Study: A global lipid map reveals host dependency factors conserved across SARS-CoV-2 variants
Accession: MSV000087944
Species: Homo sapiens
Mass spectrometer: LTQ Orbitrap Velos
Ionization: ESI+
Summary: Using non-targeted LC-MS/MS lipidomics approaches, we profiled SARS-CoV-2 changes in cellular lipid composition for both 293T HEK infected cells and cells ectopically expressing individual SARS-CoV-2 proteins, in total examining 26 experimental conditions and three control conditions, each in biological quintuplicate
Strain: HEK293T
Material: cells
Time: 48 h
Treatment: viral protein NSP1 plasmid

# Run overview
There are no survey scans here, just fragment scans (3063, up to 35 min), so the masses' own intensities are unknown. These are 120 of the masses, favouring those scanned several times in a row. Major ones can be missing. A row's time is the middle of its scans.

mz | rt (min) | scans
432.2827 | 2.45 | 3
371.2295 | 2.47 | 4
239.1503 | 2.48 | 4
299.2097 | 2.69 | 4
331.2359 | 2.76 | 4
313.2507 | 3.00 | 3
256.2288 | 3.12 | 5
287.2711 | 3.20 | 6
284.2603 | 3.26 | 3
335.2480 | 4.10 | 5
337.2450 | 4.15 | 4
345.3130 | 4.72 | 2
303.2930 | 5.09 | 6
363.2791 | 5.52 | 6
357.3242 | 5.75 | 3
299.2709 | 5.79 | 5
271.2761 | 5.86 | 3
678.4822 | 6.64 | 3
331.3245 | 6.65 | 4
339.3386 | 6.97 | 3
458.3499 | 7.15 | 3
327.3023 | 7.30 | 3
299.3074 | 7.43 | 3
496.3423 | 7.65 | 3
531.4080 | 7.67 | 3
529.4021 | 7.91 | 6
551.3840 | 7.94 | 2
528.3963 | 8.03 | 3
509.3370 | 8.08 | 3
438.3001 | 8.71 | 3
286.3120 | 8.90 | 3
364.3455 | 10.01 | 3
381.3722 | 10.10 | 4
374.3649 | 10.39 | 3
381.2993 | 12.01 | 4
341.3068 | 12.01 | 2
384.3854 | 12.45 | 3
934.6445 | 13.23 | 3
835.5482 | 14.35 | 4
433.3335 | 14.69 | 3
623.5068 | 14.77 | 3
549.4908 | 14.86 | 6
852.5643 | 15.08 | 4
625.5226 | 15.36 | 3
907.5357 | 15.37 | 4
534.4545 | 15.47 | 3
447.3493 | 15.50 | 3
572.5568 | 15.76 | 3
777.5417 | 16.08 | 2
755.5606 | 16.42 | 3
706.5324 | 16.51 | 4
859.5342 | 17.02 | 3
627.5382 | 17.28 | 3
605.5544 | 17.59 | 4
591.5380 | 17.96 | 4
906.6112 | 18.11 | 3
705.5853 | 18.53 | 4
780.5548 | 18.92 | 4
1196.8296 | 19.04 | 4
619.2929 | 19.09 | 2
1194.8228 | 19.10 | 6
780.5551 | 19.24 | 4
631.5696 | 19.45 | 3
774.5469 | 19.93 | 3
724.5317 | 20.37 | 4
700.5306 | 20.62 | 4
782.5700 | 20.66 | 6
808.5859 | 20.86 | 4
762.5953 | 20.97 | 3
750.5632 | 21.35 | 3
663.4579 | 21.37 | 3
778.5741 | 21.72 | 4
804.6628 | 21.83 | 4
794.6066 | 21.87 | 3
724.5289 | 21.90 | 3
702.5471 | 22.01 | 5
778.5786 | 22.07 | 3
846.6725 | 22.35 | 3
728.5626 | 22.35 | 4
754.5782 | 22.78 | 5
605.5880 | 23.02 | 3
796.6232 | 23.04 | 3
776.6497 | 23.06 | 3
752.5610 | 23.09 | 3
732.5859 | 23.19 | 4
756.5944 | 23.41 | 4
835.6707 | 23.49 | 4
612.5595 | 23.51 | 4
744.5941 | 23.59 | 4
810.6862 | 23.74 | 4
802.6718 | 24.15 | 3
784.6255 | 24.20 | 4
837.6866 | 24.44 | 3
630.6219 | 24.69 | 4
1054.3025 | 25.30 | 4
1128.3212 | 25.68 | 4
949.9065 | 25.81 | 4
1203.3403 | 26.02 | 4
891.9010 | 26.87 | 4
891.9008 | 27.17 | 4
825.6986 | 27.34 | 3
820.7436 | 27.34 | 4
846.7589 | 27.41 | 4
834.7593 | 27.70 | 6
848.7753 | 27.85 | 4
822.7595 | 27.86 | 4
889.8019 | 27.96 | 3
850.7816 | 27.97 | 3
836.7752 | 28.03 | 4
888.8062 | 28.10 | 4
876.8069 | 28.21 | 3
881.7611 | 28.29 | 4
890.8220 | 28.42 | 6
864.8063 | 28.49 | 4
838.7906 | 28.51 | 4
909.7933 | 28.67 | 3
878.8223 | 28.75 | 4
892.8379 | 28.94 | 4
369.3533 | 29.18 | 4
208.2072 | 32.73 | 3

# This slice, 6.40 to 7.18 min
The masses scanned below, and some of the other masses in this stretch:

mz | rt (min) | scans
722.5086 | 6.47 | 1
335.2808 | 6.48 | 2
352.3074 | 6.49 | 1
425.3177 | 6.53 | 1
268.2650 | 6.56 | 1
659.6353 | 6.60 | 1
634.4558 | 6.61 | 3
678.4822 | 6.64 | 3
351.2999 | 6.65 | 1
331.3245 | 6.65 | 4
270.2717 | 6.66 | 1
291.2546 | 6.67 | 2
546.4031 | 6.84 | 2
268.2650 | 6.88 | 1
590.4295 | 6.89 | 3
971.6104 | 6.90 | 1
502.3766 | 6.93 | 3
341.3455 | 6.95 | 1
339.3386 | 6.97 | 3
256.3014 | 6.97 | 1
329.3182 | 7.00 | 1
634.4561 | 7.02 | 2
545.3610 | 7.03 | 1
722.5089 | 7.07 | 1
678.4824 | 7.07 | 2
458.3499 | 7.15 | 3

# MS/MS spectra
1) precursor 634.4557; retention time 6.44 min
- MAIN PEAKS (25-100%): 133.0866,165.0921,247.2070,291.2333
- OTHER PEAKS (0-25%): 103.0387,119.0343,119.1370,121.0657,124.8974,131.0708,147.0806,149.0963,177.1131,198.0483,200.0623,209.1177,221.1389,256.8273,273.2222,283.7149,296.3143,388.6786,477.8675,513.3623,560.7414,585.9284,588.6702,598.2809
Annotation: Nonoxynol-9, CCCCCCCCCc1ccc(OCCOCCOCCOCCOCCOCCOCCOCCOCCO)cc1 or a close isomer (C33H60O10, [M+NH4]+). (p = 0.98). Likely class: Phenol ethers.
Annotated peaks: 291.2333: C19H31O2+; 247.2070: C17H27O+; 221.1389: C10H21O5+; 209.1177: C12H17O3+; 177.1131: C8H17O4+; 165.0921: C10H13O2+; 149.0963: C10H13O+; 147.0806: C10H11O+; 133.0866: C6H13O3+; 131.0708: C6H11O3+; 121.0657: C8H9O+; 103.0387: C4H7O3+
Chance of each structure for C33H60O10 [M+NH4]+: Nonoxynol-9, CCCCCCCCCc1ccc(OCCOCCOCCOCCOCCOCCOCCOCCOCCO)cc1 (37%); CCC(C)CC(C)(CC)c1ccc(OCCOCCOCCOCCOCCOCCOCCOCCOCCO)cc1 (6%); CCC(C)CCC(CC)c1ccc(OCCOCCOCCOCCOCCOCCOCCOCCOCCO)cc1 (5%); CCCCCCC(C)(C)c1ccc(OCCOCCOCCOCCOCCOCCOCCOCCOCCO)cc1 (4%); not listed (48%)

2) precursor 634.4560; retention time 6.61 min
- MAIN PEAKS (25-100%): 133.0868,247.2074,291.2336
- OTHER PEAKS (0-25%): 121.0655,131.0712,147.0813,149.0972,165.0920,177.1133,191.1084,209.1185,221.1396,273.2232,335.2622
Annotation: Nonoxynol-9, CCCCCCCCCc1ccc(OCCOCCOCCOCCOCCOCCOCCOCCOCCO)cc1 or a close isomer (C33H60O10, [M+NH4]+). (p = 1.00). Likely class: Phenol ethers.
Annotated peaks: 291.2336: C19H31O2+; 273.2232: C19H29O+; 247.2074: C17H27O+; 209.1185: C12H17O3+; 191.1084: C12H15O2+; 177.1133: C8H17O4+; 165.0920: C10H13O2+; 149.0972: C10H13O+; 147.0813: C10H11O+; 133.0868: C6H13O3+; 131.0712: C6H11O3+; 121.0655: C8H9O+
Chance of each structure for C33H60O10 [M+NH4]+: Nonoxynol-9, CCCCCCCCCc1ccc(OCCOCCOCCOCCOCCOCCOCCOCCOCCO)cc1 (38%); CCC(C)CC(C)(CC)c1ccc(OCCOCCOCCOCCOCCOCCOCCOCCOCCO)cc1 (6%); CCC(C)CCC(CC)c1ccc(OCCOCCOCCOCCOCCOCCOCCOCCOCCO)cc1 (5%); CCCCCCC(C)(C)c1ccc(OCCOCCOCCOCCOCCOCCOCCOCCOCCO)cc1 (4%); not listed (47%)

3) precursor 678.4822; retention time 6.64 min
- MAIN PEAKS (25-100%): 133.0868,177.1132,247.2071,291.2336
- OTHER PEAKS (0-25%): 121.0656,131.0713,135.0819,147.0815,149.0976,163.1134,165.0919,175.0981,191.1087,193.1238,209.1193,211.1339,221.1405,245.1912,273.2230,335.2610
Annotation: Tentatively CCCCCCCCCc1ccc(OCCOCCOCCOCCOCCOCCOCCOCCOCCOCCO)cc1 or a related isomer (C35H64O11, [M+NH4]+). (p = 0.53). Likely class: Phenol ethers.
Annotated peaks: 335.2610: C21H35O3+; 291.2336: C19H31O2+; 273.2230: C19H29O+; 247.2071: C17H27O+; 221.1405: C10H21O5+; 211.1339: C12H19O3+; 209.1193: C12H17O3+; 193.1238: C12H17O2+; 191.1087: C12H15O2+; 177.1132: C8H17O4+; 175.0981: C8H15O4+; 165.0919: C10H13O2+; 163.1134: C11H15O+; 149.0976: C10H13O+; 147.0815: C10H11O+; 135.0819: C9H11O+; 133.0868: C6H13O3+; 131.0713: C6H11O3+; 121.0656: C8H9O+
Chance of each structure for C35H64O11 [M+NH4]+: CCCCCCCCCc1ccc(OCCOCCOCCOCCOCCOCCOCCOCCOCCOCCO)cc1 (34%); CC(C)CC(C)CC(C)c1ccc(OCCOCCOCCOCCOCCOCCOCCOCCOCCOCCO)cc1 (6%); CCC(C)CCC(CC)c1ccc(OCCOCCOCCOCCOCCOCCOCCOCCOCCOCCO)cc1 (6%); CCCCCCC(C)(C)c1ccc(OCCOCCOCCOCCOCCOCCOCCOCCOCCOCCO)cc1 (4%); CC(C)CCCCCCc1ccc(OCCOCCOCCOCCOCCOCCOCCOCCOCCOCCO)cc1 (3%); not listed (47%)

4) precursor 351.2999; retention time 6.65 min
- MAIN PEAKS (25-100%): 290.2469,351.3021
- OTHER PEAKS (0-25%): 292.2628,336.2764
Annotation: Tentative composition C19H40N2NaO2+. (p = 0.68). Likely class: Fatty Acyls.
Annotated peaks: 351.3021: C19H40N2NaO2+ precursor; 292.2628: C17H35NNaO+; 290.2469: C17H33NNaO+

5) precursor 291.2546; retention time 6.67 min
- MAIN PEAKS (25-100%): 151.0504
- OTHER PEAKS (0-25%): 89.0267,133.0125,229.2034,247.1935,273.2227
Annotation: Tentative composition C16H35O4+. A better scan would help confirm this. Some main peaks are unassigned, so the spectrum may be mixed.

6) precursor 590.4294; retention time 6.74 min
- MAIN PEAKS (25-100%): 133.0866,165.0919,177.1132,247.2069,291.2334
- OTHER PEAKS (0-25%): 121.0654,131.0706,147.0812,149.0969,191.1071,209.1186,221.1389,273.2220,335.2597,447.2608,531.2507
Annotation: Tentatively CCCCCCCCCc1ccc(OCCOCCOCCOCCOCCOCCOCCOCCO)cc1 or a related isomer (C31H56O9, [M+NH4]+). (p = 0.52). Likely class: Phenol ethers.
Annotated peaks: 447.2608: C22H39O9+; 291.2334: C19H31O2+; 273.2220: C19H29O+; 247.2069: C17H27O+; 209.1186: C12H17O3+; 165.0919: C10H13O2+; 149.0969: C10H13O+; 147.0812: C10H11O+; 121.0654: C8H9O+
Chance of each structure for C31H56O9 [M+NH4]+: CCCCCCCCCc1ccc(OCCOCCOCCOCCOCCOCCOCCOCCO)cc1 (40%); CCCCCCC(C)(C)c1ccc(OCCOCCOCCOCCOCCOCCOCCOCCO)cc1 (8%); CCCCC(CCCC)c1ccc(OCCOCCOCCOCCOCCOCCOCCOCCO)cc1 (4%); CCC(C)CCC(CC)c1ccc(OCCOCCOCCOCCOCCOCCOCCOCCO)cc1 (4%); not listed (44%)

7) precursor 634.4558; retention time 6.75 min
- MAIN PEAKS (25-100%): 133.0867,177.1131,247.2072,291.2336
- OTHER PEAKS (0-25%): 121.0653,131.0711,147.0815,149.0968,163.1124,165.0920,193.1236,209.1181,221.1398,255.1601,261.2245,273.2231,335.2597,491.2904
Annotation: Nonoxynol-9, CCCCCCCCCc1ccc(OCCOCCOCCOCCOCCOCCOCCOCCOCCO)cc1 or a close isomer (C33H60O10, [M+NH4]+). (p = 1.00). Likely class: Phenol ethers.
Annotated peaks: 335.2597: C21H35O3+; 291.2336: C19H31O2+; 273.2231: C19H29O+; 247.2072: C17H27O+; 221.1398: C10H21O5+; 209.1181: C12H17O3+; 177.1131: C8H17O4+; 165.0920: C10H13O2+; 163.1124: C11H15O+; 149.0968: C10H13O+; 147.0815: C10H11O+; 133.0867: C6H13O3+; 131.0711: C6H11O3+; 121.0653: C8H9O+
Chance of each structure for C33H60O10 [M+NH4]+: Nonoxynol-9, CCCCCCCCCc1ccc(OCCOCCOCCOCCOCCOCCOCCOCCOCCO)cc1 (38%); CCC(C)CC(C)(CC)c1ccc(OCCOCCOCCOCCOCCOCCOCCOCCOCCO)cc1 (6%); CCC(C)CCC(CC)c1ccc(OCCOCCOCCOCCOCCOCCOCCOCCOCCO)cc1 (5%); CCCCCCC(C)(C)c1ccc(OCCOCCOCCOCCOCCOCCOCCOCCOCCO)cc1 (4%); not listed (47%)

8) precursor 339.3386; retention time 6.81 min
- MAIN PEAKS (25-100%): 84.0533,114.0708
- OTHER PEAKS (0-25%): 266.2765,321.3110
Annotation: Ion formula C21H43N2O+; adduct and structure open. A better scan would help confirm this. Some main peaks are unassigned, so the spectrum may be mixed.

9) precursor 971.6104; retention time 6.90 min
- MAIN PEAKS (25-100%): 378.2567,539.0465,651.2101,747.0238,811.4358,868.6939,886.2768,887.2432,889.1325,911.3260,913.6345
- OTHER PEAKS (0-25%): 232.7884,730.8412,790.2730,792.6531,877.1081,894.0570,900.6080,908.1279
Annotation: Tentative composition C50H87N2O16+. Another ion of the same compound would help confirm this. Some main peaks are unassigned, so the spectrum may be mixed.

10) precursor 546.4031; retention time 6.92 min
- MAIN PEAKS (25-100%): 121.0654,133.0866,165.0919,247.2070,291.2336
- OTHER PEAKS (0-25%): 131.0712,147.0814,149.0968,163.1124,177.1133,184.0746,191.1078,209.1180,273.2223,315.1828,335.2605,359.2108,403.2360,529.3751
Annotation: Tentatively CCCCCCCCCc1ccc(OCCOCCOCCOCCOCCOCCOCCO)cc1 or a related isomer (C29H52O8, [M+NH4]+). (p = 0.51).
Annotated peaks: 529.3751: C29H53O8+; 403.2360: C20H35O8+; 291.2336: C19H31O2+; 273.2223: C19H29O+; 247.2070: C17H27O+; 209.1180: C12H17O3+; 191.1078: C12H15O2+; 165.0919: C10H13O2+; 149.0968: C10H13O+; 147.0814: C10H11O+; 121.0654: C8H9O+
Chance of each structure for C29H52O8 [M+NH4]+: CCCCCCCCCc1ccc(OCCOCCOCCOCCOCCOCCOCCO)cc1 (21%); CCCCCCC(C)(C)c1ccc(OCCOCCOCCOCCOCCOCCOCCO)cc1 (17%); not listed (62%)

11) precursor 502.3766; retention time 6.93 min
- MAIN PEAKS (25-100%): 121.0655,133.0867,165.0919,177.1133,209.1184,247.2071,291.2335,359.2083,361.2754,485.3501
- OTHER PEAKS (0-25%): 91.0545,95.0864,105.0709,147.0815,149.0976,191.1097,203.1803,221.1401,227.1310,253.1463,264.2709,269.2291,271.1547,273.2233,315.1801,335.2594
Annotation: Tentatively CCCCCCCCCc1ccc(OCCOCCOCCOCCOCCOCCO)cc1 or a related isomer (C27H48O7, [M+NH4]+). (p = 0.51).
Annotated peaks: 485.3501: C27H49O7+; 359.2083: C18H31O7+; 271.1547: C14H23O5+; 264.2709: C18H34N+; 247.2071: C17H27O+; 209.1184: C12H17O3+; 203.1803: C15H23+; 165.0919: C10H13O2+; 147.0815: C10H11O+; 121.0655: C8H9O+
Chance of each structure for C27H48O7 [M+NH4]+: CCCCCCCCCc1ccc(OCCOCCOCCOCCOCCOCCO)cc1 (21%); CCCCCCC(C)(C)c1ccc(OCCOCCOCCOCCOCCOCCO)cc1 (9%); not listed (70%)

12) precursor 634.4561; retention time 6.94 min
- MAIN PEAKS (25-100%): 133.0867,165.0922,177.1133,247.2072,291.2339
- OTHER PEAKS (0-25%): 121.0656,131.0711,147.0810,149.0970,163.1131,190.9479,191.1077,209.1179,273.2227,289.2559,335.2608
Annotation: Nonoxynol-9, CCCCCCCCCc1ccc(OCCOCCOCCOCCOCCOCCOCCOCCOCCO)cc1 or a close isomer (C33H60O10, [M+NH4]+). (p = 1.00). Likely class: Phenol ethers.
Annotated peaks: 335.2608: C21H35O3+; 291.2339: C19H31O2+; 273.2227: C19H29O+; 247.2072: C17H27O+; 209.1179: C12H17O3+; 191.1077: C12H15O2+; 177.1133: C8H17O4+; 165.0922: C10H13O2+; 163.1131: C11H15O+; 149.0970: C10H13O+; 147.0810: C10H11O+; 133.0867: C6H13O3+; 131.0711: C6H11O3+; 121.0656: C8H9O+
Chance of each structure for C33H60O10 [M+NH4]+: Nonoxynol-9, CCCCCCCCCc1ccc(OCCOCCOCCOCCOCCOCCOCCOCCOCCO)cc1 (38%); CCC(C)CC(C)(CC)c1ccc(OCCOCCOCCOCCOCCOCCOCCOCCOCCO)cc1 (6%); CCC(C)CCC(CC)c1ccc(OCCOCCOCCOCCOCCOCCOCCOCCOCCO)cc1 (5%); CCCCCCC(C)(C)c1ccc(OCCOCCOCCOCCOCCOCCOCCOCCOCCO)cc1 (4%); not listed (47%)

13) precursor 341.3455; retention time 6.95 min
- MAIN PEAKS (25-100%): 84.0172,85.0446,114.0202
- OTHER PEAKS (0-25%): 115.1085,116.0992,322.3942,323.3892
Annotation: Tentative composition C21H43N2O+. The selected precursor is its M+2 isotope peak.

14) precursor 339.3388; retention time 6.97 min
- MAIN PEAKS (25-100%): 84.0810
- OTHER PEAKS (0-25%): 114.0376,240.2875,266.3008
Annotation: Ion formula C21H43N2O+; adduct and structure open. (p = 0.90).
Annotated peaks: 84.0810: C5H10N+

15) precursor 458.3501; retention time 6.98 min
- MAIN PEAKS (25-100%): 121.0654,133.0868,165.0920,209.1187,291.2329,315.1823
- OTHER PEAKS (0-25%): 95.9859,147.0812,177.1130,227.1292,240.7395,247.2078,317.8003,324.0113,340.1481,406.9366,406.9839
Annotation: Likely formula C25H44O6 ([M+NH4]+, ion C25H48NO6+). (p = 0.99). Likely class: Benzene and substituted derivatives.
Annotated peaks: 315.1823: C16H27O6+; 247.2078: C17H27O+; 227.1292: C12H19O4+; 209.1187: C12H17O3+; 165.0920: C10H13O2+; 147.0812: C10H11O+; 121.0654: C8H9O+
Chance of each structure for C25H44O6 [M+NH4]+: CCCCCCC(C)(C)c1ccc(OCCOCCOCCOCCOCCO)cc1 (43%); CCCCCCCCCc1ccc(OCCOCCOCCOCCOCCO)cc1 (11%); CCCCCC(C)(CC)c1ccc(OCCOCCOCCOCCOCCO)cc1 (4%); CCC(C)CCC(CC)c1ccc(OCCOCCOCCOCCOCCO)cc1 (4%); not listed (38%)

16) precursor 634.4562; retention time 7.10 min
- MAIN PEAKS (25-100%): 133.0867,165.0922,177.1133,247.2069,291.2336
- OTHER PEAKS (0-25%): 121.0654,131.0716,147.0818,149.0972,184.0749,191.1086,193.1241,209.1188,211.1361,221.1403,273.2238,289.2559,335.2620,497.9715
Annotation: Nonoxynol-9, CCCCCCCCCc1ccc(OCCOCCOCCOCCOCCOCCOCCOCCOCCO)cc1 or a close isomer (C33H60O10, [M+NH4]+). (p = 1.00). Likely class: Phenol ethers.
Annotated peaks: 291.2336: C19H31O2+; 273.2238: C19H29O+; 247.2069: C17H27O+; 221.1403: C10H21O5+; 209.1188: C12H17O3+; 191.1086: C12H15O2+; 177.1133: C8H17O4+; 165.0922: C10H13O2+; 149.0972: C10H13O+; 147.0818: C10H11O+; 133.0867: C6H13O3+; 131.0716: C6H11O3+; 121.0654: C8H9O+
Chance of each structure for C33H60O10 [M+NH4]+: Nonoxynol-9, CCCCCCCCCc1ccc(OCCOCCOCCOCCOCCOCCOCCOCCOCCO)cc1 (38%); CCC(C)CC(C)(CC)c1ccc(OCCOCCOCCOCCOCCOCCOCCOCCOCCO)cc1 (6%); CCC(C)CCC(CC)c1ccc(OCCOCCOCCOCCOCCOCCOCCOCCOCCO)cc1 (5%); CCCCCCC(C)(C)c1ccc(OCCOCCOCCOCCOCCOCCOCCOCCOCCO)cc1 (4%); not listed (47%)

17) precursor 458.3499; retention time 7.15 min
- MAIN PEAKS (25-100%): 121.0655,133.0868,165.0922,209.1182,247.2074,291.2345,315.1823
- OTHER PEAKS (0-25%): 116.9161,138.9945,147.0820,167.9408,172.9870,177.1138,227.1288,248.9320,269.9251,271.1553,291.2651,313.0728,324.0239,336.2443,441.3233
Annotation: Likely formula C25H44O6 ([M+NH4]+, ion C25H48NO6+). (p = 0.99). Likely class: Benzene and substituted derivatives.
Annotated peaks: 441.3233: C25H45O6+; 315.1823: C16H27O6+; 271.1553: C14H23O5+; 247.2074: C17H27O+; 227.1288: C12H19O4+; 209.1182: C12H17O3+; 165.0922: C10H13O2+; 147.0820: C10H11O+; 121.0655: C8H9O+
Chance of each structure for C25H44O6 [M+NH4]+: CCCCCCC(C)(C)c1ccc(OCCOCCOCCOCCOCCO)cc1 (43%); CCCCCCCCCc1ccc(OCCOCCOCCOCCOCCO)cc1 (11%); CCCCCC(C)(CC)c1ccc(OCCOCCOCCOCCOCCO)cc1 (4%); CCC(C)CCC(CC)c1ccc(OCCOCCOCCOCCOCCO)cc1 (4%); not listed (38%)

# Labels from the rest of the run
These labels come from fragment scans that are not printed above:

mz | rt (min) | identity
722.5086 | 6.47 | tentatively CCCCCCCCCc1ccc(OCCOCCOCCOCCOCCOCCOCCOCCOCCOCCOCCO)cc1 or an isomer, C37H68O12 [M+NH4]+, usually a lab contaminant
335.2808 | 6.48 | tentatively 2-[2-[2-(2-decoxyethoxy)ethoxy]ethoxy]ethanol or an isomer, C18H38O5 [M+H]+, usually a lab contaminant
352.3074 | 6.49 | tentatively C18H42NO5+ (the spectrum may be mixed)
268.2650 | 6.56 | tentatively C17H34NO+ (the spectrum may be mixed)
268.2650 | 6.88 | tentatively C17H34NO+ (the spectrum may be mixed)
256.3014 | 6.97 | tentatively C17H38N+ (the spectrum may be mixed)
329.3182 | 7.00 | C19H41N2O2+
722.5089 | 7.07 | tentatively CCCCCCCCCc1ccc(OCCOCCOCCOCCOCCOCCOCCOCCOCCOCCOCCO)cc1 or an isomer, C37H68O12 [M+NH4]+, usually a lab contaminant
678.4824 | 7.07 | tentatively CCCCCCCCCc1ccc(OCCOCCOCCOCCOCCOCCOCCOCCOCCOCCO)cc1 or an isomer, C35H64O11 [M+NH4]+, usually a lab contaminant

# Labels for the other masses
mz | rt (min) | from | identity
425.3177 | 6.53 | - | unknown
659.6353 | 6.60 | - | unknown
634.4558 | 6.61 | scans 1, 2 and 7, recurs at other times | Nonoxynol-9 or an isomer, C33H60O10 [M+NH4]+, usually a lab contaminant (perhaps background, or a peak's tail)
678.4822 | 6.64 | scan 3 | tentatively CCCCCCCCCc1ccc(OCCOCCOCCOCCOCCOCCOCCOCCOCCOCCO)cc1 or an isomer, C35H64O11 [M+NH4]+, usually a lab contaminant
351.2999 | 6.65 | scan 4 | tentatively C19H40N2NaO2+
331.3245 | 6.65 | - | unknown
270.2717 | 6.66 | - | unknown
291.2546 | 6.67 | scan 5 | tentatively C16H35O4+ (the spectrum may be mixed)
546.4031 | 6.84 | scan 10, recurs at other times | tentatively CCCCCCCCCc1ccc(OCCOCCOCCOCCOCCOCCOCCO)cc1 or an isomer, C29H52O8 [M+NH4]+, usually a lab contaminant (perhaps background, or a peak's tail)
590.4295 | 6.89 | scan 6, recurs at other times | tentatively CCCCCCCCCc1ccc(OCCOCCOCCOCCOCCOCCOCCOCCO)cc1 or an isomer, C31H56O9 [M+NH4]+, usually a lab contaminant (perhaps background, or a peak's tail)
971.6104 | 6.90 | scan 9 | tentatively C50H87N2O16+ (the spectrum may be mixed)
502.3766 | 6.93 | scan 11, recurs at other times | tentatively CCCCCCCCCc1ccc(OCCOCCOCCOCCOCCOCCO)cc1 or an isomer, C27H48O7 [M+NH4]+, usually a lab contaminant (perhaps background, or a peak's tail)
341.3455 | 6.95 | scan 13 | perhaps an isotope peak of C21H43N2O+
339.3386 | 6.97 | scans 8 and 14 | probably C21H43N2O+ (the spectrum may be mixed)
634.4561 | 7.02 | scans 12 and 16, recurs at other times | Nonoxynol-9 or an isomer, C33H60O10 [M+NH4]+, usually a lab contaminant (perhaps background, or a peak's tail)
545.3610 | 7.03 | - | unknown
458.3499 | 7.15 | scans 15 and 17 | probably C25H44O6 [M+NH4]+